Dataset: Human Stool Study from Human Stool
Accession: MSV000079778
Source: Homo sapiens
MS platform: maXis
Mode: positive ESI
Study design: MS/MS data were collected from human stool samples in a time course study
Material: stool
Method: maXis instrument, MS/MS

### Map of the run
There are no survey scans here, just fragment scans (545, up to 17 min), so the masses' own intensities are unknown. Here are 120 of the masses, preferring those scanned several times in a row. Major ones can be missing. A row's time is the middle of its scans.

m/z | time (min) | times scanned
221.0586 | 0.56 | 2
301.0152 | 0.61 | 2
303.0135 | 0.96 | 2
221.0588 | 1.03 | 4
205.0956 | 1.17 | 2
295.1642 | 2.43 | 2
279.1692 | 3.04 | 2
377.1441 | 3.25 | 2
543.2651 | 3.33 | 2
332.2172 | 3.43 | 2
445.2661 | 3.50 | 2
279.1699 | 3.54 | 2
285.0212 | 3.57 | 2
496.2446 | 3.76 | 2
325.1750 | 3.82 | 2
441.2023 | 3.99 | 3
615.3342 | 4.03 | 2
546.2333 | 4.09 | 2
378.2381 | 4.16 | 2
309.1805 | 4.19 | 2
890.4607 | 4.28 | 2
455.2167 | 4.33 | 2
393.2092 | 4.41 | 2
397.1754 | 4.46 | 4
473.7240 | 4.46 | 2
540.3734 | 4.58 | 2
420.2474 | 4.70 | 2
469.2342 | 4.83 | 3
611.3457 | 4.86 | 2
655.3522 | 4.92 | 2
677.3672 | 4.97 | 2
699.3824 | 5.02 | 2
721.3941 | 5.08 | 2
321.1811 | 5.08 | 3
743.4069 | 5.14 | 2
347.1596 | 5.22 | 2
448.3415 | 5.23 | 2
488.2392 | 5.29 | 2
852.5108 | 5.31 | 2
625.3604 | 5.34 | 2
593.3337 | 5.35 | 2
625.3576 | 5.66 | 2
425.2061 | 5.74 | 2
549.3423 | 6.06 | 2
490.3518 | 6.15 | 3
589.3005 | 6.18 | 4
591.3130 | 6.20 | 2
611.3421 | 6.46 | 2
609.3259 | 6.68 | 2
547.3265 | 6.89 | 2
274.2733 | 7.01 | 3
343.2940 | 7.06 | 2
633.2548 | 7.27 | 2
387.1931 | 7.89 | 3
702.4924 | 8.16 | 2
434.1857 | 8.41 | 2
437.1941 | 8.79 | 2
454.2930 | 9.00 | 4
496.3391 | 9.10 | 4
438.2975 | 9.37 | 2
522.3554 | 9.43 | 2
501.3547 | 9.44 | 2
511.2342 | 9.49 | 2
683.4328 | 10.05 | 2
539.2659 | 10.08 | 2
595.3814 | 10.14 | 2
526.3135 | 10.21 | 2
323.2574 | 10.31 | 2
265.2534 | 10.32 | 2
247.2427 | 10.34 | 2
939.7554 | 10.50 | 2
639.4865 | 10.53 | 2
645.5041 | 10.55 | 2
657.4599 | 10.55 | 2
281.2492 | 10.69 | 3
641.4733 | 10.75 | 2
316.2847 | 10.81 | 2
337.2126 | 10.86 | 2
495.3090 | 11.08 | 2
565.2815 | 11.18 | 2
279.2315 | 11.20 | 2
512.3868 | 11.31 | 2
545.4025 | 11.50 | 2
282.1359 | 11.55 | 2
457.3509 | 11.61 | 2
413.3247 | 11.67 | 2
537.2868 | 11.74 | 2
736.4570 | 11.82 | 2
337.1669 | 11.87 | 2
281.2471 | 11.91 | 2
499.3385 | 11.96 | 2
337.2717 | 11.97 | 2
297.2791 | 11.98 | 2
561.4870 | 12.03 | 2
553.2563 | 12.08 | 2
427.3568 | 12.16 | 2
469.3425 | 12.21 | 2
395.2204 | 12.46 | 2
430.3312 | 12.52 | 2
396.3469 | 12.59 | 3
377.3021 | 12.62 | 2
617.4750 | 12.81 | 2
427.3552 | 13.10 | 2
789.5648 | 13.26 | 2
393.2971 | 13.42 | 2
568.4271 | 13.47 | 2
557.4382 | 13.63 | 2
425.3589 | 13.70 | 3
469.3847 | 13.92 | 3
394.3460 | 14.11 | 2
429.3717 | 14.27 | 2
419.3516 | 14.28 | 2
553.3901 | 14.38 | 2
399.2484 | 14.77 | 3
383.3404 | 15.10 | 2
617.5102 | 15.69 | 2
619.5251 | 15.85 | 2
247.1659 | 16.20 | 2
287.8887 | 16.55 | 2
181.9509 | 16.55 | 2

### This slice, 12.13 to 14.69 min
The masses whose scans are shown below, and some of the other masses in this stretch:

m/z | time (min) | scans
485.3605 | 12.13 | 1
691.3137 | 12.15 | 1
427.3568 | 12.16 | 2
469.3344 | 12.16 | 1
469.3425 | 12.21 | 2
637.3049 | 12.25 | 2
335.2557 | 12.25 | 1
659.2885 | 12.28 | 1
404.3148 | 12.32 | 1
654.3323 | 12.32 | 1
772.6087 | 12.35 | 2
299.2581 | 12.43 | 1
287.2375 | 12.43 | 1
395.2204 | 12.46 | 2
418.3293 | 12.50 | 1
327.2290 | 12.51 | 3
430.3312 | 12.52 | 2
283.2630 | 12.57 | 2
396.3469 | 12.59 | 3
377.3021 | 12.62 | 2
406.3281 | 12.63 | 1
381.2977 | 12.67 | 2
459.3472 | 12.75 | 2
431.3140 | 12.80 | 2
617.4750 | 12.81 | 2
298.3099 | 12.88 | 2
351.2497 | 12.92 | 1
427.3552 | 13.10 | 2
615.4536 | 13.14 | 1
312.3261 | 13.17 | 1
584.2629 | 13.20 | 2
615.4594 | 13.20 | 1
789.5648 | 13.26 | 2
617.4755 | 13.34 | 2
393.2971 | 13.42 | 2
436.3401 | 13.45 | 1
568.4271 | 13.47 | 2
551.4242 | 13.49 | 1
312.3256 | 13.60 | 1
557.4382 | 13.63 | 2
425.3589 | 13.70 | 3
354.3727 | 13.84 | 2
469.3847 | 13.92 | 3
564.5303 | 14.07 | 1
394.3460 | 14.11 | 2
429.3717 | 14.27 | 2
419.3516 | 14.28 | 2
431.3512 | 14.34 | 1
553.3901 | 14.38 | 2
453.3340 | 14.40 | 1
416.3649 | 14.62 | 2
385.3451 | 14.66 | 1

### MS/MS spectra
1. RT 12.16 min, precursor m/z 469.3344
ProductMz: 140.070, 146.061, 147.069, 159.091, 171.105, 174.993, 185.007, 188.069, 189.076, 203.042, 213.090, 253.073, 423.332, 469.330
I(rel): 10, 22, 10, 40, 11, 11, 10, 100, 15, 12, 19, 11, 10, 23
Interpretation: Mass differences fit CH2O2 to 423.332. No formula scored well. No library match.

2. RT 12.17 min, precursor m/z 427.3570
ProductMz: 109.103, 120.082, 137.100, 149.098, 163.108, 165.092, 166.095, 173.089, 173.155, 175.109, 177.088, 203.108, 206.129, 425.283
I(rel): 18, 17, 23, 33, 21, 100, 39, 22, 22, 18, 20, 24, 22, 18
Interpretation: Fragments with one fitting formula: 109.103 C8H13+. No formula scored well. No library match.

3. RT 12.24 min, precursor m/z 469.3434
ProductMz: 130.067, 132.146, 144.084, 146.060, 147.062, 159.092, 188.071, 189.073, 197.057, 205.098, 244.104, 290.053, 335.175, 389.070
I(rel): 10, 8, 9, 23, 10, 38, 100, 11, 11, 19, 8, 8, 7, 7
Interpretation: Likely the lipid FA 18:1 amide of tryptophan (C29H44N2O3, [M+H]+).

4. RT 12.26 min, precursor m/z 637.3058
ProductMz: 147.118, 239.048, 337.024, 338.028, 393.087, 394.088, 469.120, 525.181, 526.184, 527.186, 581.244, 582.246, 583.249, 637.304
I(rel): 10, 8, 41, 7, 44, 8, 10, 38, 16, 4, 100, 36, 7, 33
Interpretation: Mass differences fit C4H8 to 581.244. Best ion formula, uncertain: C33H51O8P2+.

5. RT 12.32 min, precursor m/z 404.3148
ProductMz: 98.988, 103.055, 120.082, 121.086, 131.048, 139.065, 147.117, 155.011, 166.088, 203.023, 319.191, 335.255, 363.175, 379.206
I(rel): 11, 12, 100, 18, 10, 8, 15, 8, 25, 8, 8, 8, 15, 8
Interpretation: [M+H]+ of C25H41NO3; a weak lead is Phe-C16:0, CCCCCCCCCCCCCCCC(=O)NC(Cc1ccccc1)C(=O)O or something close to it. Likely class: Carboxylic acids and derivatives.

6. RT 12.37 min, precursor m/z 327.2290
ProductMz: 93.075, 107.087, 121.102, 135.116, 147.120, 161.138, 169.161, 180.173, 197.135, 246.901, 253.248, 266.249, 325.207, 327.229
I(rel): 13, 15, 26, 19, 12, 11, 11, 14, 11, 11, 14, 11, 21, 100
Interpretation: Best ion formula, uncertain: C20H32NaO2+. A better scan would help confirm this.

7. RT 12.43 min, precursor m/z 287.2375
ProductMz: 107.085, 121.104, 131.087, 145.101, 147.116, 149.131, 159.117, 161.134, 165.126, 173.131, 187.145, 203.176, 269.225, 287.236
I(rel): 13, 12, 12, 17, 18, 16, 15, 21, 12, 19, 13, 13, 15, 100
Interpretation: Composition C20H31O+; not identified further.
Ranked candidates for C20H30O [M+H]+:
- Abietal, CC(C)C1=CC2=CCC3C(C)(C=O)CCCC3(C)C2CC1 0.05
- Dextropimarinal, C=CC1(C)C=C2CCC3C(C)(C=O)CCCC3(C)C2CC1 0.05
- something else 0.90

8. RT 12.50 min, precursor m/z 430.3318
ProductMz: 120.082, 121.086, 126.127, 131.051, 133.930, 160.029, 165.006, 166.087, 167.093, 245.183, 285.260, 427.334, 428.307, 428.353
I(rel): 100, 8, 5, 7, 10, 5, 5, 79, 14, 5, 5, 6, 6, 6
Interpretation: Composition C27H44NO3+; not identified further.

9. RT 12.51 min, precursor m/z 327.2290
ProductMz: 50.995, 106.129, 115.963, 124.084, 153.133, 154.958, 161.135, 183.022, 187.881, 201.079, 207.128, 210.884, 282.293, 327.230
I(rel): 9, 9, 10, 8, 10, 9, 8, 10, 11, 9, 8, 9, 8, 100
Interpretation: Best ion formula, uncertain: C20H32NaO2+. A better scan would help confirm this.

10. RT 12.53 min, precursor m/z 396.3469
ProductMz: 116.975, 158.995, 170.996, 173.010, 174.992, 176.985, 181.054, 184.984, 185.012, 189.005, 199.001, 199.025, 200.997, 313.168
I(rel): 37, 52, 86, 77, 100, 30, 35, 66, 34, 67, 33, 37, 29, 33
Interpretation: Best ion formula, uncertain: C24H46NO3+. Much of the strong signal is not assigned to this ion.

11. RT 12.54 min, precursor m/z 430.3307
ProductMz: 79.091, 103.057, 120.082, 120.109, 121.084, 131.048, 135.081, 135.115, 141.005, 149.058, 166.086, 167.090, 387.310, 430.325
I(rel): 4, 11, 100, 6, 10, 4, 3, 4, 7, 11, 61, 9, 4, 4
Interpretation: C27H44NO3+; most likely C27H43NO3 as [M+H]+. No structure assigned. Likely class: Carboxylic acids and derivatives.

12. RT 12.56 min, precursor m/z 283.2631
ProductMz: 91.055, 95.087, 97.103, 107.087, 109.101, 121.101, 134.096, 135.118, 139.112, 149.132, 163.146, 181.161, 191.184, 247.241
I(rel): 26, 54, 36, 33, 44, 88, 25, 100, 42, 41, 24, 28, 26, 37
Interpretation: Mass differences fit 2 H2O to 247.241. Composition C18H35O2+; not identified further. A better scan would help confirm this.
Ranked candidates for C18H34O2 [M+H]+:
- CC(CCCC(C)(C)O)C1CCC2C(O)CCCC12C 0.06
- 2-methylpropyl tetradec-7-enoate, CCCCCCC=CCCCCCC(=O)OCC(C)C 0.03
- something else 0.91

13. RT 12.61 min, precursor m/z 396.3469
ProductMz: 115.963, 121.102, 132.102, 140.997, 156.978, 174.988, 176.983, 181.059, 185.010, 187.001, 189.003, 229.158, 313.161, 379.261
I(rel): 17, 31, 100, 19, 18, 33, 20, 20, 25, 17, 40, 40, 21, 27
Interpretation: Best ion formula, uncertain: C24H46NO3+. Much of the strong signal is not assigned to this ion.

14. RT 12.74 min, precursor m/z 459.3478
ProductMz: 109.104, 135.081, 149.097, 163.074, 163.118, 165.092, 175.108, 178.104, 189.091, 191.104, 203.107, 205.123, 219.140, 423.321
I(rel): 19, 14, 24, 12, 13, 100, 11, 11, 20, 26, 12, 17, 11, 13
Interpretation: Best ion formula, uncertain: C29H47O4+.

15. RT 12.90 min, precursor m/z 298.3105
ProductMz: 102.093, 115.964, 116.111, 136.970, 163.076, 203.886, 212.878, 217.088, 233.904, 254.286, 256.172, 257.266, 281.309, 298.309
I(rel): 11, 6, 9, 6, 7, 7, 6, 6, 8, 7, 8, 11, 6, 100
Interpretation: Best ion formula, uncertain: C19H40NO+.

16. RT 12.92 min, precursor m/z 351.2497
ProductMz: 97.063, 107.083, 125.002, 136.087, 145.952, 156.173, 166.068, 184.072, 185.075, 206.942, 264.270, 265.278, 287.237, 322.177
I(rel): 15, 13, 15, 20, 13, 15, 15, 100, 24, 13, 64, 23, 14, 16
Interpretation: Mass differences fit CH2O2 + H2O to 287.237. Fragments with one fitting formula: 156.173 C10H22N+. No formula scored well. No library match.

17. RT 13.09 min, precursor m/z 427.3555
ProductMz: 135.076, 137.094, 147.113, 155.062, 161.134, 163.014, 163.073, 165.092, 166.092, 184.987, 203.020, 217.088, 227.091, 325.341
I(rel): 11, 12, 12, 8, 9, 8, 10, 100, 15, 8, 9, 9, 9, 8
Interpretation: Best ion formula, uncertain: C29H47O2+.
Ranked candidates for C29H46O2 [M+H]+:
- Cc1c(C)c2c(c(C)c1O)CCC(C)(CCCC(C)CC=CC(C)C=CCC(C)C)O2 0.11
- CC(C)=CCCC(C)=CCCC(C)CCCC1(C)CCc2c(C)c(O)c(C)c(C)c2O1 0.08
- CC(C)=CCCC(C)CCCC(C)=CCCC1(C)CCc2c(C)c(O)c(C)c(C)c2O1 (in silico) 0.04
- something else 0.77

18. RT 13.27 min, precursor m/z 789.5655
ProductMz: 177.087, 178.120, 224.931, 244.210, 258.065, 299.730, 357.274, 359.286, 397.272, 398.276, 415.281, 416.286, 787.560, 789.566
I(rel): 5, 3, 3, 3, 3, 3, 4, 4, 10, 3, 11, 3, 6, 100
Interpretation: Likely CC(CCC(=O)O)C1CCC2C3C(O)CC4CC(OC(=O)CCC(C)C5CCC6C7CCC8CC(O)CCC8(C)C7CC(O)C56C)CCC4(C)C3CCC12C or a close isomer (C48H78O7, [M+Na]+). Likely class: Steroids and steroid derivatives. A better scan would help confirm this.
Ranked candidates for C48H78O7 [M+Na]+:
- CC(CCC(=O)O)C1CCC2C3C(O)CC4CC(OC(=O)CCC(C)C5CCC6C7CCC8CC(O)CCC8(C)C7CC(O)C56C)CCC4(C)C3CCC12C 0.13
- CC(CCC(=O)OC1CCC2(C)C(CCC3C2CC(O)C2(C)C(C(C)CCC(=O)O)CCC32)C1)C1CCC2C3CCC4CC(O)CCC4(C)C3CC(O)C12C 0.07
- CC(CCC(=O)OC1CCC2(C)C(C1)CC(O)C1C2CCC2(C)C(C(C)CCC(=O)O)CCC12)C1CCC2C3C(O)CC4CC(O)CCC4(C)C3CCC12C 0.05
- CC(CCC(=O)OC1CC2CC(O)CCC2(C)C2CCC3(C)C(C(C)CCC(=O)O)CCC3C12)C1CCC2C3C(O)CC4CC(O)CCC4(C)C3CCC12C 0.03
- something else 0.72

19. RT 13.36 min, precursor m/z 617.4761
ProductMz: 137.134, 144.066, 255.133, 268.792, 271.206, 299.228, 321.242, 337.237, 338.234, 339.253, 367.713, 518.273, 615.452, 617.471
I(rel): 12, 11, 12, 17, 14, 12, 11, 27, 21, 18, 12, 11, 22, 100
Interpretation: Best ion formula, uncertain: C36H66NaO6+. A better scan would help confirm this.

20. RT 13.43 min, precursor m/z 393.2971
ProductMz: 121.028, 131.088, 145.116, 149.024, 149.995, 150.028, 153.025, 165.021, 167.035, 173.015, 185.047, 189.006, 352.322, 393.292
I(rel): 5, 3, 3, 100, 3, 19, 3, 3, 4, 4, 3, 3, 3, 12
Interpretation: Best ion formula, uncertain: C22H42NaO4+. A better scan would help confirm this.

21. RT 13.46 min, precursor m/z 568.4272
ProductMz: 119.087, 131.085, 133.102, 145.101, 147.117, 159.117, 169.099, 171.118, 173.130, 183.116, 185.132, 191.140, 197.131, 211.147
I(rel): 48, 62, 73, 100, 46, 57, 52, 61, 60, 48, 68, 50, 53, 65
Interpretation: No formula scored well. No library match.

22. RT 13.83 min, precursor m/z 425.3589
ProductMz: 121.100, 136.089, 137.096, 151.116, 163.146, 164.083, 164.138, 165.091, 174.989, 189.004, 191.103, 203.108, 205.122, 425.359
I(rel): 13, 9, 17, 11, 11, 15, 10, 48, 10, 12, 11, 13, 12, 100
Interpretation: Fragments with one fitting formula: 164.138 C6H18N3O2+. No formula scored well. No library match.

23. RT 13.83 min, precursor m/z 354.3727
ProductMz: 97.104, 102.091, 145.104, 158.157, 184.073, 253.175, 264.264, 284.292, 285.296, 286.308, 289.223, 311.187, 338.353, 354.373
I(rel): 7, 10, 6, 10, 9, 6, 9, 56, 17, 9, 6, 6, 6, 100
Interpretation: Mass differences fit C5H8 to 286.308. Likely amylamine-C18:0, CCCCCCCCCCCCCCCCCC(=O)NCCCCC or a close isomer (C23H47NO, [M+H]+).

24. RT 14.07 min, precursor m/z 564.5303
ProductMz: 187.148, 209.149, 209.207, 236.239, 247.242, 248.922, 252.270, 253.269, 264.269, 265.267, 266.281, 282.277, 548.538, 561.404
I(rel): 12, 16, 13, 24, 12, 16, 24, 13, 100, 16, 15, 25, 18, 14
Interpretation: Best ion formula, uncertain: C36H70NO3+.

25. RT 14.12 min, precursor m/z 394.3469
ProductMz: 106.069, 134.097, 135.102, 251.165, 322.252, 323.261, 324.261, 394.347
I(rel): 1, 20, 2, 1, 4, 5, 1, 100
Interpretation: Likely DODPA, CC(C)(C)CC(C)(C)c1ccc(Nc2ccc(C(C)(C)CC(C)(C)C)cc2)cc1 (C28H43N, [M+H]+). Likely class: Benzene and substituted derivatives.
Ranked candidates for C28H43N [M+H]+:
- DODPA, CC(C)(C)CC(C)(C)c1ccc(Nc2ccc(C(C)(C)CC(C)(C)C)cc2)cc1 0.71
- CCCCCC(C)(C)c1ccc(Nc2ccc(C(C)(C)CCCCC)cc2)cc1 0.12
- CCC(C)(C)C(C)(C)c1ccc(Nc2ccc(C(C)(C)C(C)(C)CC)cc2)cc1 0.04
- something else 0.13

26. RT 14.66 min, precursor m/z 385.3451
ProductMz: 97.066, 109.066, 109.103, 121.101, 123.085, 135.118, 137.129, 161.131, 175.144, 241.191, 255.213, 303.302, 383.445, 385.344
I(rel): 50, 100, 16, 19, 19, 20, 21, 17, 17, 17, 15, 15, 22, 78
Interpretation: Composition C27H45O+; not identified further. Likely class: Steroids and steroid derivatives.

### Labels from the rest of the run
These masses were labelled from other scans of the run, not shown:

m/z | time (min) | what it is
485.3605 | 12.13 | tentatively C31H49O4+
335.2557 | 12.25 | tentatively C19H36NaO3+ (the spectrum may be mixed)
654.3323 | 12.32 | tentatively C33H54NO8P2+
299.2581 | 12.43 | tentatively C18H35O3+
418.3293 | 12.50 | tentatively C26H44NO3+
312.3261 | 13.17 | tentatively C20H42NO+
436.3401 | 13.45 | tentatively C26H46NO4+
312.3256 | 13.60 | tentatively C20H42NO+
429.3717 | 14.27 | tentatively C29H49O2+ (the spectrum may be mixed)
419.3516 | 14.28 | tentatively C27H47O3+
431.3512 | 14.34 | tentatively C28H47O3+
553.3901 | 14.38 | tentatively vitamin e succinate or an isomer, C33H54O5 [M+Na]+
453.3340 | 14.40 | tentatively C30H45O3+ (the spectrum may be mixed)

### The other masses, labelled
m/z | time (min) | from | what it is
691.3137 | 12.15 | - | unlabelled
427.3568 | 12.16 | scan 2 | unlabelled
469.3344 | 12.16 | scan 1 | unlabelled
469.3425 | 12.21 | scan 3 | likely FA 18:1 amide of tryptophan, C29H44N2O3 [M+H]+
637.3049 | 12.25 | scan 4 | tentatively C33H51O8P2+
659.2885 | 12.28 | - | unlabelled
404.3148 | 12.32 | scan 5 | tentatively Phe-C16:0 or an isomer, C25H41NO3 [M+H]+
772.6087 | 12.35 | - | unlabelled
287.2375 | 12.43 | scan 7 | C20H31O+
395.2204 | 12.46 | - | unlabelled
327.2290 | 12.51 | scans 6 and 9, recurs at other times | tentatively C20H32NaO2+ (perhaps background, or a peak's tail)
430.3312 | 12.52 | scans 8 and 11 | probably C27H43NO3 [M+H]+
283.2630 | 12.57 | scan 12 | probably C18H35O2+
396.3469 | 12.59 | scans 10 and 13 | tentatively C24H46NO3+ (the spectrum may be mixed)
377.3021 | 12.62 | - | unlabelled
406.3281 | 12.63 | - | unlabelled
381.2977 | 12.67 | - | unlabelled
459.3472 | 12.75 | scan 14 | tentatively C29H47O4+
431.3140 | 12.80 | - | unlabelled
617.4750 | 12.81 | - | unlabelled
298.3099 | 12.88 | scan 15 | tentatively C19H40NO+
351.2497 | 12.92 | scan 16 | unlabelled
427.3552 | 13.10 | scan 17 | tentatively C29H47O2+
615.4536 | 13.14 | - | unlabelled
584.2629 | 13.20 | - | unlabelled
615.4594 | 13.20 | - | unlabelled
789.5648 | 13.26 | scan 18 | likely CC(CCC(=O)O)C1CCC2C3C(O)CC4CC(OC(=O)CCC(C)C5CCC6C7CCC8CC(O)CCC8(C)C7CC(O)C56C)CCC4(C)C3CCC12C or an isomer, C48H78O7 [M+Na]+
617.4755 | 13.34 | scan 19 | tentatively C36H66NaO6+
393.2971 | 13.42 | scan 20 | tentatively C22H42NaO4+
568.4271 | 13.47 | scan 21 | unlabelled
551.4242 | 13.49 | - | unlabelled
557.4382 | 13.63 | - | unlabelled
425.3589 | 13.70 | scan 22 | unlabelled
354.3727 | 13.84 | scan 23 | likely amylamine-C18:0 or an isomer, C23H47NO [M+H]+
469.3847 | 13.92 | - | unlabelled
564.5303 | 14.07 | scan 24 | tentatively C36H70NO3+
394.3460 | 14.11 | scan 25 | likely DODPA, C28H43N [M+H]+, usually a lab contaminant
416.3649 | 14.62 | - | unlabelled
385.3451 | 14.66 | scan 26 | C27H45O+